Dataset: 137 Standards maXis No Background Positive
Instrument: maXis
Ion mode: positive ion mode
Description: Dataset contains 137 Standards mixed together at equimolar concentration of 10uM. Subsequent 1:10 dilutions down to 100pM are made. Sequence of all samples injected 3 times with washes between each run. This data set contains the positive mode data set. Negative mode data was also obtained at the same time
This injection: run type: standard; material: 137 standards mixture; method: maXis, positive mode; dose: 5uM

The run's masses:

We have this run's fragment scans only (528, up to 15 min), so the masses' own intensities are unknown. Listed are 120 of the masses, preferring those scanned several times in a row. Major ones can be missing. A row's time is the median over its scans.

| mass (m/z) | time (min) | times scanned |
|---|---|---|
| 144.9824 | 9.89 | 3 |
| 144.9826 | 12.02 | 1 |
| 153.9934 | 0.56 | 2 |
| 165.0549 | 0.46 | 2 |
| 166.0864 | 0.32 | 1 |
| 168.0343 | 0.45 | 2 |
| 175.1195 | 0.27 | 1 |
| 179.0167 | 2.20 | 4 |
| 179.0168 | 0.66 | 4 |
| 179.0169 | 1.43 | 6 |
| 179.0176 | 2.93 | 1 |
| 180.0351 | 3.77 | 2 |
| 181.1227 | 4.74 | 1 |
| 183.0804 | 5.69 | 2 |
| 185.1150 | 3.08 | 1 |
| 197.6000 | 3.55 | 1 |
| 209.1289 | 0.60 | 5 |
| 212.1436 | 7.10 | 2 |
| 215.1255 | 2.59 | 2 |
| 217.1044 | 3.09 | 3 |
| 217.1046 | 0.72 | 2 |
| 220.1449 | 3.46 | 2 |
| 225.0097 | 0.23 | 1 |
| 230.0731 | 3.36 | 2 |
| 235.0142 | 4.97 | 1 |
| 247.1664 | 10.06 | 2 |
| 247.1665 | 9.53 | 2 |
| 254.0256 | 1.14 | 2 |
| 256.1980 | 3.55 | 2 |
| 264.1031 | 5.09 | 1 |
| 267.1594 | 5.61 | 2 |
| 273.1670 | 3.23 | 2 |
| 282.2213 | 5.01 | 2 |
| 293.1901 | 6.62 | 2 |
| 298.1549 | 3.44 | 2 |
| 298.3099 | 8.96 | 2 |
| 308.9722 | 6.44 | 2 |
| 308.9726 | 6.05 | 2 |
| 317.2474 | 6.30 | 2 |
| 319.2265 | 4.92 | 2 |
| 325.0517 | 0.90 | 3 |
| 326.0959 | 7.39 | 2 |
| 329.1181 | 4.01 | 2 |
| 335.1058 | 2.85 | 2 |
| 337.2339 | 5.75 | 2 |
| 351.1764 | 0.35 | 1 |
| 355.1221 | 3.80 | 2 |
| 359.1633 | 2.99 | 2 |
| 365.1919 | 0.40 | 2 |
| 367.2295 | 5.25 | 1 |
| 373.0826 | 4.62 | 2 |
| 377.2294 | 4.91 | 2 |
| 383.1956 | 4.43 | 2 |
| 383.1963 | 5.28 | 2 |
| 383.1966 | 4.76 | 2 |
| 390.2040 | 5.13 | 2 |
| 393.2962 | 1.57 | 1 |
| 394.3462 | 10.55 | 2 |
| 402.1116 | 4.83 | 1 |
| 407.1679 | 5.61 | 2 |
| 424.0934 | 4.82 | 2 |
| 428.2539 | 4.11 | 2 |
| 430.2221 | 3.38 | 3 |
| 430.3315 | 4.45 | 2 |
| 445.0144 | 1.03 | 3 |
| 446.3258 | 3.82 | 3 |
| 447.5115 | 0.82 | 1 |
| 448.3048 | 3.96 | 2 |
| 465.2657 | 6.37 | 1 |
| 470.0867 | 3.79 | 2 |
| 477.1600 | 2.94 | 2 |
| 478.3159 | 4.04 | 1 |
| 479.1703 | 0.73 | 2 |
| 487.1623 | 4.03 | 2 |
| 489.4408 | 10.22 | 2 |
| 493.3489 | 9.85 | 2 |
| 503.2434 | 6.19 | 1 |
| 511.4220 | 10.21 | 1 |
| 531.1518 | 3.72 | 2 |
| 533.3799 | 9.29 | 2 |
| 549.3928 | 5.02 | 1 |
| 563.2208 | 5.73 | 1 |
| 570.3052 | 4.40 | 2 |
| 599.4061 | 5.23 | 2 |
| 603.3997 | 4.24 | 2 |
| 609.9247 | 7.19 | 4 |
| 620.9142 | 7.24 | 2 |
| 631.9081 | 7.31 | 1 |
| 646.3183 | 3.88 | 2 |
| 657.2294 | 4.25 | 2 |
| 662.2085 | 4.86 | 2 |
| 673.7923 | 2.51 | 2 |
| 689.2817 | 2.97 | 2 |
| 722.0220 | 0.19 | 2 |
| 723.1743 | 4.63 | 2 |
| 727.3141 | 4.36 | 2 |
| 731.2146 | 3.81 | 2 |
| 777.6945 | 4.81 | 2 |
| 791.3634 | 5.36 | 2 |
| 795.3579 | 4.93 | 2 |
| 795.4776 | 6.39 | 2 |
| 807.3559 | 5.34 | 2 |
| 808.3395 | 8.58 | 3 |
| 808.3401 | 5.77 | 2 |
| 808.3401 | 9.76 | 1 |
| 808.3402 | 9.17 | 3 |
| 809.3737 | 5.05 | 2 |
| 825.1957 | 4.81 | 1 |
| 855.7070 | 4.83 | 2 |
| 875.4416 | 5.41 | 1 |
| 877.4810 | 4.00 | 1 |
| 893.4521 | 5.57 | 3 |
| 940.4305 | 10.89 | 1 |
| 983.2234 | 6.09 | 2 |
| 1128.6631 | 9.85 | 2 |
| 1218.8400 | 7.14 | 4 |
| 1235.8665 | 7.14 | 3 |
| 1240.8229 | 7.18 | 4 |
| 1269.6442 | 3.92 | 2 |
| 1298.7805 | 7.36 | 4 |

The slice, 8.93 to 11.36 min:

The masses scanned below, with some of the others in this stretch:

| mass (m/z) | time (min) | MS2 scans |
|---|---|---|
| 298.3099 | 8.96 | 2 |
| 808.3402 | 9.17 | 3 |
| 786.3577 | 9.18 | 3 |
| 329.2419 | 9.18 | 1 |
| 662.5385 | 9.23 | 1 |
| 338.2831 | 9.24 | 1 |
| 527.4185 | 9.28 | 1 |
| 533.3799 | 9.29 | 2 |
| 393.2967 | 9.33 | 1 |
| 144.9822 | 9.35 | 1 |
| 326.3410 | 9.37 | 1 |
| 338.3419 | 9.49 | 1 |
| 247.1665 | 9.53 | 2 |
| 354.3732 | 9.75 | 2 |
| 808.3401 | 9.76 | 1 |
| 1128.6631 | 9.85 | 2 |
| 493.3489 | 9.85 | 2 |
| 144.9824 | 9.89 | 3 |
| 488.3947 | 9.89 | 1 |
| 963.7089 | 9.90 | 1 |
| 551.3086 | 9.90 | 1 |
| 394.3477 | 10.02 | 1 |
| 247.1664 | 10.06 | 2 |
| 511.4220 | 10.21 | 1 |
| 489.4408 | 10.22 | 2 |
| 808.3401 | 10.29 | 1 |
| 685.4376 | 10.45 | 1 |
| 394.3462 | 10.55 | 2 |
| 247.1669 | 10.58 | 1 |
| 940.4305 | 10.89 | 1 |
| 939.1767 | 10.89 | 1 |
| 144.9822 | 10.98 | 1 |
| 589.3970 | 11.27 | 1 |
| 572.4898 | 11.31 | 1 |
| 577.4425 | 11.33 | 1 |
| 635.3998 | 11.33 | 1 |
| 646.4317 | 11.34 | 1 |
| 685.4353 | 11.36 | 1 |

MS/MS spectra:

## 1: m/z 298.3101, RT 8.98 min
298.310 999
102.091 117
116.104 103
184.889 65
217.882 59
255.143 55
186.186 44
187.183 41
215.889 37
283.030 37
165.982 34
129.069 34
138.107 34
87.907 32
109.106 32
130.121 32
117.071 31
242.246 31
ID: Ion formula C19H40NO+; adduct and structure open.

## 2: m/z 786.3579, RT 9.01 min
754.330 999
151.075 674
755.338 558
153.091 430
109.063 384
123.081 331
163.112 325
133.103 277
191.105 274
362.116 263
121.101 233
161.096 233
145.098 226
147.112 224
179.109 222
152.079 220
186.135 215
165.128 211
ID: Likely Rifaximin, COC1C=COC2(C)Oc3c(C)c(O)c4c(O)c(c5c(nc6cc(C)ccn65)c4c3C2=O)NC(=O)C(C)=CC=CC(C)C(O)C(C)C(O)C(C)C(OC(C)=O)C1C (C43H51N3O11, [M+H]+). Confidence 0.70.
Possible structures for C43H51N3O11 [M+H]+ (probability): Rifaximin, COC1C=COC2(C)Oc3c(C)c(O)c4c(O)c(c5c(nc6cc(C)ccn65)c4c3C2=O)NC(=O)C(C)=CC=CC(C)C(O)C(C)C(O)C(C)C(OC(C)=O)C1C (0.70) | COC1C=COC2(C)Oc3c(C)c(O)c4c(c3C2=O)C(N)=C(Nc2ccccc2)C(=NC(=O)C(C)=CC=CC(C)C(O)C(C)C(O)C(C)C(OC(C)=O)C1C)C4=O (0.09) | COC(=O)C1C(C)C(OC)C=COC2(C)Oc3c(C)c(O)c4c(O)c(c5c(nc6cc(C)ccn65)c4c3C2=O)NC(=O)C(C)=CC=CC(C)C(O)C(C)C(O)C1C (0.05) | CCc1ccn2c(c1)nc1c3c4c5cc(O)c3c(O)c(c12)NC(=O)C(C)=CC=CC(C)C(O)C(C)C(O)C(C)C(OC(C)=O)C(C)C(OC)C=COC(C)(O5)C4=O (0.04) | not listed (0.12)
Peaks: m/z 109.063 C5H7N3+• | m/z 121.101 C9H13+ | m/z 147.112 C6H15N2O2+ | m/z 151.075 C9H11O2+ | m/z 153.091 C9H13O2+ | m/z 161.096 C11H13O+ | m/z 163.112 C11H15O+ | m/z 191.105 C12H15O2+ | m/z 362.116 C25H16NO2+ | m/z 754.330 C42H48N3O10+ (CH4O lost) | m/z 755.338 C42H49N3O10+•

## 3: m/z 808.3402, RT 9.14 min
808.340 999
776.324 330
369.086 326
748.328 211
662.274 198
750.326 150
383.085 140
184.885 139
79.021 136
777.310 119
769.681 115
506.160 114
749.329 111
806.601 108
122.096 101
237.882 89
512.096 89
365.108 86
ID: Ion formula C43H51N3NaO11+; adduct and structure open. Confidence 1.00.
Peaks: m/z 122.096 C8H12N+ | m/z 748.328 C42H49N2NaO9+• | m/z 750.326 C42H49NNaO10+ (CH2N2O lost) | m/z 808.340 C43H51N3NaO11+ (precursor)

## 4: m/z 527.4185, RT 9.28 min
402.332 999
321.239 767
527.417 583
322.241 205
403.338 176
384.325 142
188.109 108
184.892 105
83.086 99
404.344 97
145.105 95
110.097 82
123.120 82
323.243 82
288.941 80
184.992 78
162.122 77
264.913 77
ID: Tentative composition C31H56N2NaO3+. Confidence 0.56. Class: Fatty Acyls.
Peaks: m/z 83.086 C6H11+ | m/z 110.097 C7H12N+ | m/z 321.239 C18H34NaO3+ | m/z 384.325 C26H42NO+ | m/z 402.332 C24H45NNaO2+ | m/z 527.417 C31H56N2NaO3+ (precursor)

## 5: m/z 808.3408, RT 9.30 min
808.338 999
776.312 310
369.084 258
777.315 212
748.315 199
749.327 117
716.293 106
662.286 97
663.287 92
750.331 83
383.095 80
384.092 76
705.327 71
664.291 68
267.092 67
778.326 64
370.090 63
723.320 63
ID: [M+Na]+ of C43H51N3O11; best candidate, uncertain: Rifaximin, COC1C=COC2(C)Oc3c(C)c(O)c4c(O)c(c5c(nc6cc(C)ccn65)c4c3C2=O)NC(=O)C(C)=CC=CC(C)C(O)C(C)C(O)C(C)C(OC(C)=O)C1C. Confidence 0.67.
Possible structures for C43H51N3O11 [M+Na]+ (probability): Rifaximin, COC1C=COC2(C)Oc3c(C)c(O)c4c(O)c(c5c(nc6cc(C)ccn65)c4c3C2=O)NC(=O)C(C)=CC=CC(C)C(O)C(C)C(O)C(C)C(OC(C)=O)C1C (0.67) | COC1C=COC2(C)Oc3c(C)c(O)c4c(c3C2=O)C(N)=C(Nc2ccccc2)C(=NC(=O)C(C)=CC=CC(C)C(O)C(C)C(O)C(C)C(OC(C)=O)C1C)C4=O (0.13) | COC1C=COC2(C)Oc3c(C)c(O)c4c(O)c(c5c(nc6c(C)cccn65)c4c3C2=O)NC(=O)C(C)=CC=CC(C)C(O)C(C)C(O)C(C)C(OC(C)=O)C1C (0.06) | COC1C=COC2(C)Oc3c(C)c(O)c4c(O)c(c5c(nc6ccc(C)cn65)c4c3C2=O)NC(=O)C(C)=CC=CC(C)C(O)C(C)C(O)C(C)C(OC(C)=O)C1C (0.05) | COC(=O)C1C(C)C(OC)C=COC2(C)Oc3c(C)c(O)c4c(O)c(c5c(nc6cc(C)ccn65)c4c3C2=O)NC(=O)C(C)=CC=CC(C)C(O)C(C)C(O)C1C (0.03) | not listed (0.06)
Peaks: m/z 267.092 C19H11N2+ | m/z 369.084 C20H14N2NaO4+ | m/z 384.092 C16H18NO10+ | m/z 664.291 C40H42NO8+ | m/z 705.327 C40H49O11+ | m/z 723.320 C40H48N2NaO9+ (C3H3NO2 lost) | m/z 748.315 C41H47N3NaO9+ (C2H4O2 lost) | m/z 750.331 C41H49N3NaO9+ (C2H2O2 lost) | m/z 776.312 C42H47N3NaO10+ (CH4O lost) | m/z 778.326 C42H49N3NaO10+ (CH2O lost) | m/z 808.338 C43H51N3NaO11+ (precursor)

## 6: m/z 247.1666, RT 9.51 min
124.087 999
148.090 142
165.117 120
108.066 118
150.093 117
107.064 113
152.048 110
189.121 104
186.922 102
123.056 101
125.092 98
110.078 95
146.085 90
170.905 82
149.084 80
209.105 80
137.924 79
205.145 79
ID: Ion formula C12H19N6+; adduct and structure open. This scan alone may not settle the call. Some main peaks are unassigned, so the spectrum may be mixed.

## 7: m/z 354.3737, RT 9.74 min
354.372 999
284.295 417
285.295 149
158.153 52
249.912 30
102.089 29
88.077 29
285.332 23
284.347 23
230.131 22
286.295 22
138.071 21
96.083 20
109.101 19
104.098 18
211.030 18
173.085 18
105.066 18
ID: Likely amylamine-C18:0, CCCCCCCCCCCCCCCCCC(=O)NCCCCC or a close isomer (C23H47NO, [M+H]+). Confidence 0.74.
Possible structures for C23H47NO [M+H]+ (probability): amylamine-C18:0, CCCCCCCCCCCCCCCCCC(=O)NCCCCC (0.14) | N-(3-methylbutyl)octadecanamide, CCCCCCCCCCCCCCCCCC(=O)NCCC(C)C (0.12) | not listed (0.74)
Peaks: m/z 109.101 C8H13+ | m/z 158.153 C9H20NO+ | m/z 284.295 C18H38NO+ (C5H10 lost) | m/z 354.372 C23H48NO+ (precursor)

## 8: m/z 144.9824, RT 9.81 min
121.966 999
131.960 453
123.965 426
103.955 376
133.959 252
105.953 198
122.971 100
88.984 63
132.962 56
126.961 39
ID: Reads as inorganic or metal-containing ion. Confidence 0.80.

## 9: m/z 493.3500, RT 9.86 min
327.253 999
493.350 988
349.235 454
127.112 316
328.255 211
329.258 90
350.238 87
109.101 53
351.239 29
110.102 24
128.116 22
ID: Tentative composition C27H50NaO6+.
Peaks: m/z 109.101 C8H13+ | m/z 127.112 C8H15O+ | m/z 327.253 C19H35O4+ | m/z 349.235 C19H34NaO4+ | m/z 493.350 C27H50NaO6+ (precursor)

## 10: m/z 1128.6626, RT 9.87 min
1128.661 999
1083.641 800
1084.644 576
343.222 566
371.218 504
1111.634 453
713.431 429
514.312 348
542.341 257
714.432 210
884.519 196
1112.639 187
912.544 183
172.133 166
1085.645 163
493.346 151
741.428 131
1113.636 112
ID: [M+NH4]+ of C54H90N6O18. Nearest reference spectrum valinomycin, CC1OC(=O)C(C(C)C)NC(=O)C(C(C)C)OC(=O)C(C(C)C)NC(=O)C(C)OC(=O)C(C(C)C)NC(=O)C(C(C)C)OC(=O)C(C(C)C)NC(=O)C(C)OC(=O)C(C(C)C)NC(=O)C(C(C)C)OC(=O)C(C(C)C)NC1=O; the fit is partial, so an isomer is as likely. (Peptidomimetics).
Peaks: m/z 172.133 C9H18NO2+ | m/z 1083.641 C53H91N6O17+ (CH3NO lost) | m/z 1084.644 C53H92N6O17+• | m/z 1128.661 C54H94N7O18+ (precursor)

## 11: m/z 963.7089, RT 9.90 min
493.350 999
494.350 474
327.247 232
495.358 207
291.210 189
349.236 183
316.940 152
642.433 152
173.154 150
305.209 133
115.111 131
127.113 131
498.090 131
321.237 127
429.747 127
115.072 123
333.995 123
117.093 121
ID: Ion formula C54H100NaO12+; adduct and structure open. This scan alone may not settle the call. Confidence 0.97.
Peaks: m/z 115.111 C7H15O+ | m/z 173.154 C10H21O2+ | m/z 291.210 C22H27+ | m/z 305.209 C17H30NaO3+ | m/z 349.236 C21H33O4+

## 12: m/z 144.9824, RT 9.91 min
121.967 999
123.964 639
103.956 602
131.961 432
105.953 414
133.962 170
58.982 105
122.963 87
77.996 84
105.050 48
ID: Reads as inorganic or metal-containing ion. Confidence 0.80.

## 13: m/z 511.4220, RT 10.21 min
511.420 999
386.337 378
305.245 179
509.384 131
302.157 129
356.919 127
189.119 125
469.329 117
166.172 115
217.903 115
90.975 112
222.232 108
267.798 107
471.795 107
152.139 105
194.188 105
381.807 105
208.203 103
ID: Tentative composition C31H56N2NaO2+. Another ion of the same compound would help confirm this.

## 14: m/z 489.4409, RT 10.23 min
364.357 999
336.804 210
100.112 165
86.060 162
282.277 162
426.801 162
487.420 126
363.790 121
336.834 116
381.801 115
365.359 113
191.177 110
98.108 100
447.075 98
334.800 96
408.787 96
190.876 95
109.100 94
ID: Tentative composition C31H57N2O2+. Confidence 0.59.
Peaks: m/z 86.060 C4H8NO+ | m/z 100.112 C6H14N+ | m/z 109.100 C8H13+ | m/z 282.277 C18H36NO+ | m/z 364.357 C24H46NO+

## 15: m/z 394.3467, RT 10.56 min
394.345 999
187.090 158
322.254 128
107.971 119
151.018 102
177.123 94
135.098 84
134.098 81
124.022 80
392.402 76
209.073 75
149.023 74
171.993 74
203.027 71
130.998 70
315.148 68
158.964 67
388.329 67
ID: Tentative composition C28H44N+. The call may need more than this one scan.

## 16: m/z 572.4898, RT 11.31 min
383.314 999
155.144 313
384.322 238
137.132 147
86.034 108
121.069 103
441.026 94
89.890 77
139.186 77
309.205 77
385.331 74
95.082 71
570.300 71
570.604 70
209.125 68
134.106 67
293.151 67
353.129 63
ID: Lipid: TG 30:0 (C33H62O6, [M+NH4]+).
Peaks: m/z 137.132 C10H17+ | m/z 309.205 C18H29O4+ | m/z 383.314 C23H43O4+ | m/z 385.331 C23H45O4+

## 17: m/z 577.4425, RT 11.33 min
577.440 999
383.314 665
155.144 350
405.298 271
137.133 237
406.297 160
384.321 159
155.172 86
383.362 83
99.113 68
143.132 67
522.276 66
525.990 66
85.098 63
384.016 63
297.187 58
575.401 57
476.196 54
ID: Tentative composition C33H62NaO6+.
Peaks: m/z 137.133 C10H17+ | m/z 405.298 C23H42NaO4+ | m/z 577.440 C33H62NaO6+ (precursor)

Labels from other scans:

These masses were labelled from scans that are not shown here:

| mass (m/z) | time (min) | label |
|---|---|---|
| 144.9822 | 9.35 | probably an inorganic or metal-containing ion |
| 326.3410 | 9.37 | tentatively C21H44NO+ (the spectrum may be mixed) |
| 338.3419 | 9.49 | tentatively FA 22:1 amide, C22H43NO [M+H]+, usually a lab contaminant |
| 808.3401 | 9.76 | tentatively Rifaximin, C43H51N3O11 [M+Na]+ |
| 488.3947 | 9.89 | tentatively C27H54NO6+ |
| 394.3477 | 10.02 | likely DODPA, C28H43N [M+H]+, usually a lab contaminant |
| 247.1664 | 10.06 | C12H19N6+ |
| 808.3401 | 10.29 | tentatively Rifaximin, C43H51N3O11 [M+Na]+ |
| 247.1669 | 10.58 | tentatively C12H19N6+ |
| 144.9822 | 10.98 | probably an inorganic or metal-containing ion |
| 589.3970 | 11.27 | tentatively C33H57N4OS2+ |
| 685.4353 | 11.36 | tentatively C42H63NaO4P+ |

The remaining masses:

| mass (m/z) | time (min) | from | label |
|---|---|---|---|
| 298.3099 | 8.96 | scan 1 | probably C19H40NO+ |
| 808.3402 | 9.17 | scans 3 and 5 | tentatively Rifaximin, C43H51N3O11 [M+Na]+ |
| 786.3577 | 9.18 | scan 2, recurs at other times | likely Rifaximin, C43H51N3O11 [M+H]+ (perhaps background, or a peak's tail) |
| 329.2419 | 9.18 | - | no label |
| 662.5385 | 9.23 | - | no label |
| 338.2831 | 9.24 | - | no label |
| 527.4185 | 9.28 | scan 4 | tentatively C31H56N2NaO3+ |
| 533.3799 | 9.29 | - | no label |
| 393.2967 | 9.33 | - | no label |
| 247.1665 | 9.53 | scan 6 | probably C12H19N6+ (the spectrum may be mixed) |
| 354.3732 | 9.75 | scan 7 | likely amylamine-C18:0 or an isomer, C23H47NO [M+H]+ |
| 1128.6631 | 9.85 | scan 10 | tentatively valinomycin or an isomer, C54H90N6O18 [M+NH4]+ |
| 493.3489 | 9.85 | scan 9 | tentatively C27H50NaO6+ |
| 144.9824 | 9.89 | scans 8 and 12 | probably an inorganic or metal-containing ion |
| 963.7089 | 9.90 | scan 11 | probably C54H100NaO12+ |
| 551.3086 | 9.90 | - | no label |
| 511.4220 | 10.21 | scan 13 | tentatively C31H56N2NaO2+ |
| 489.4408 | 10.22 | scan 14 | tentatively C31H57N2O2+ |
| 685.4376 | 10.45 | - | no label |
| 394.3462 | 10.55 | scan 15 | tentatively C28H44N+ |
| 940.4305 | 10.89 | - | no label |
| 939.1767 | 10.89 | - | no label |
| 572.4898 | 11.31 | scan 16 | TG 30:0, C33H62O6 [M+NH4]+ |
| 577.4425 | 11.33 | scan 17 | tentatively C33H62NaO6+ |
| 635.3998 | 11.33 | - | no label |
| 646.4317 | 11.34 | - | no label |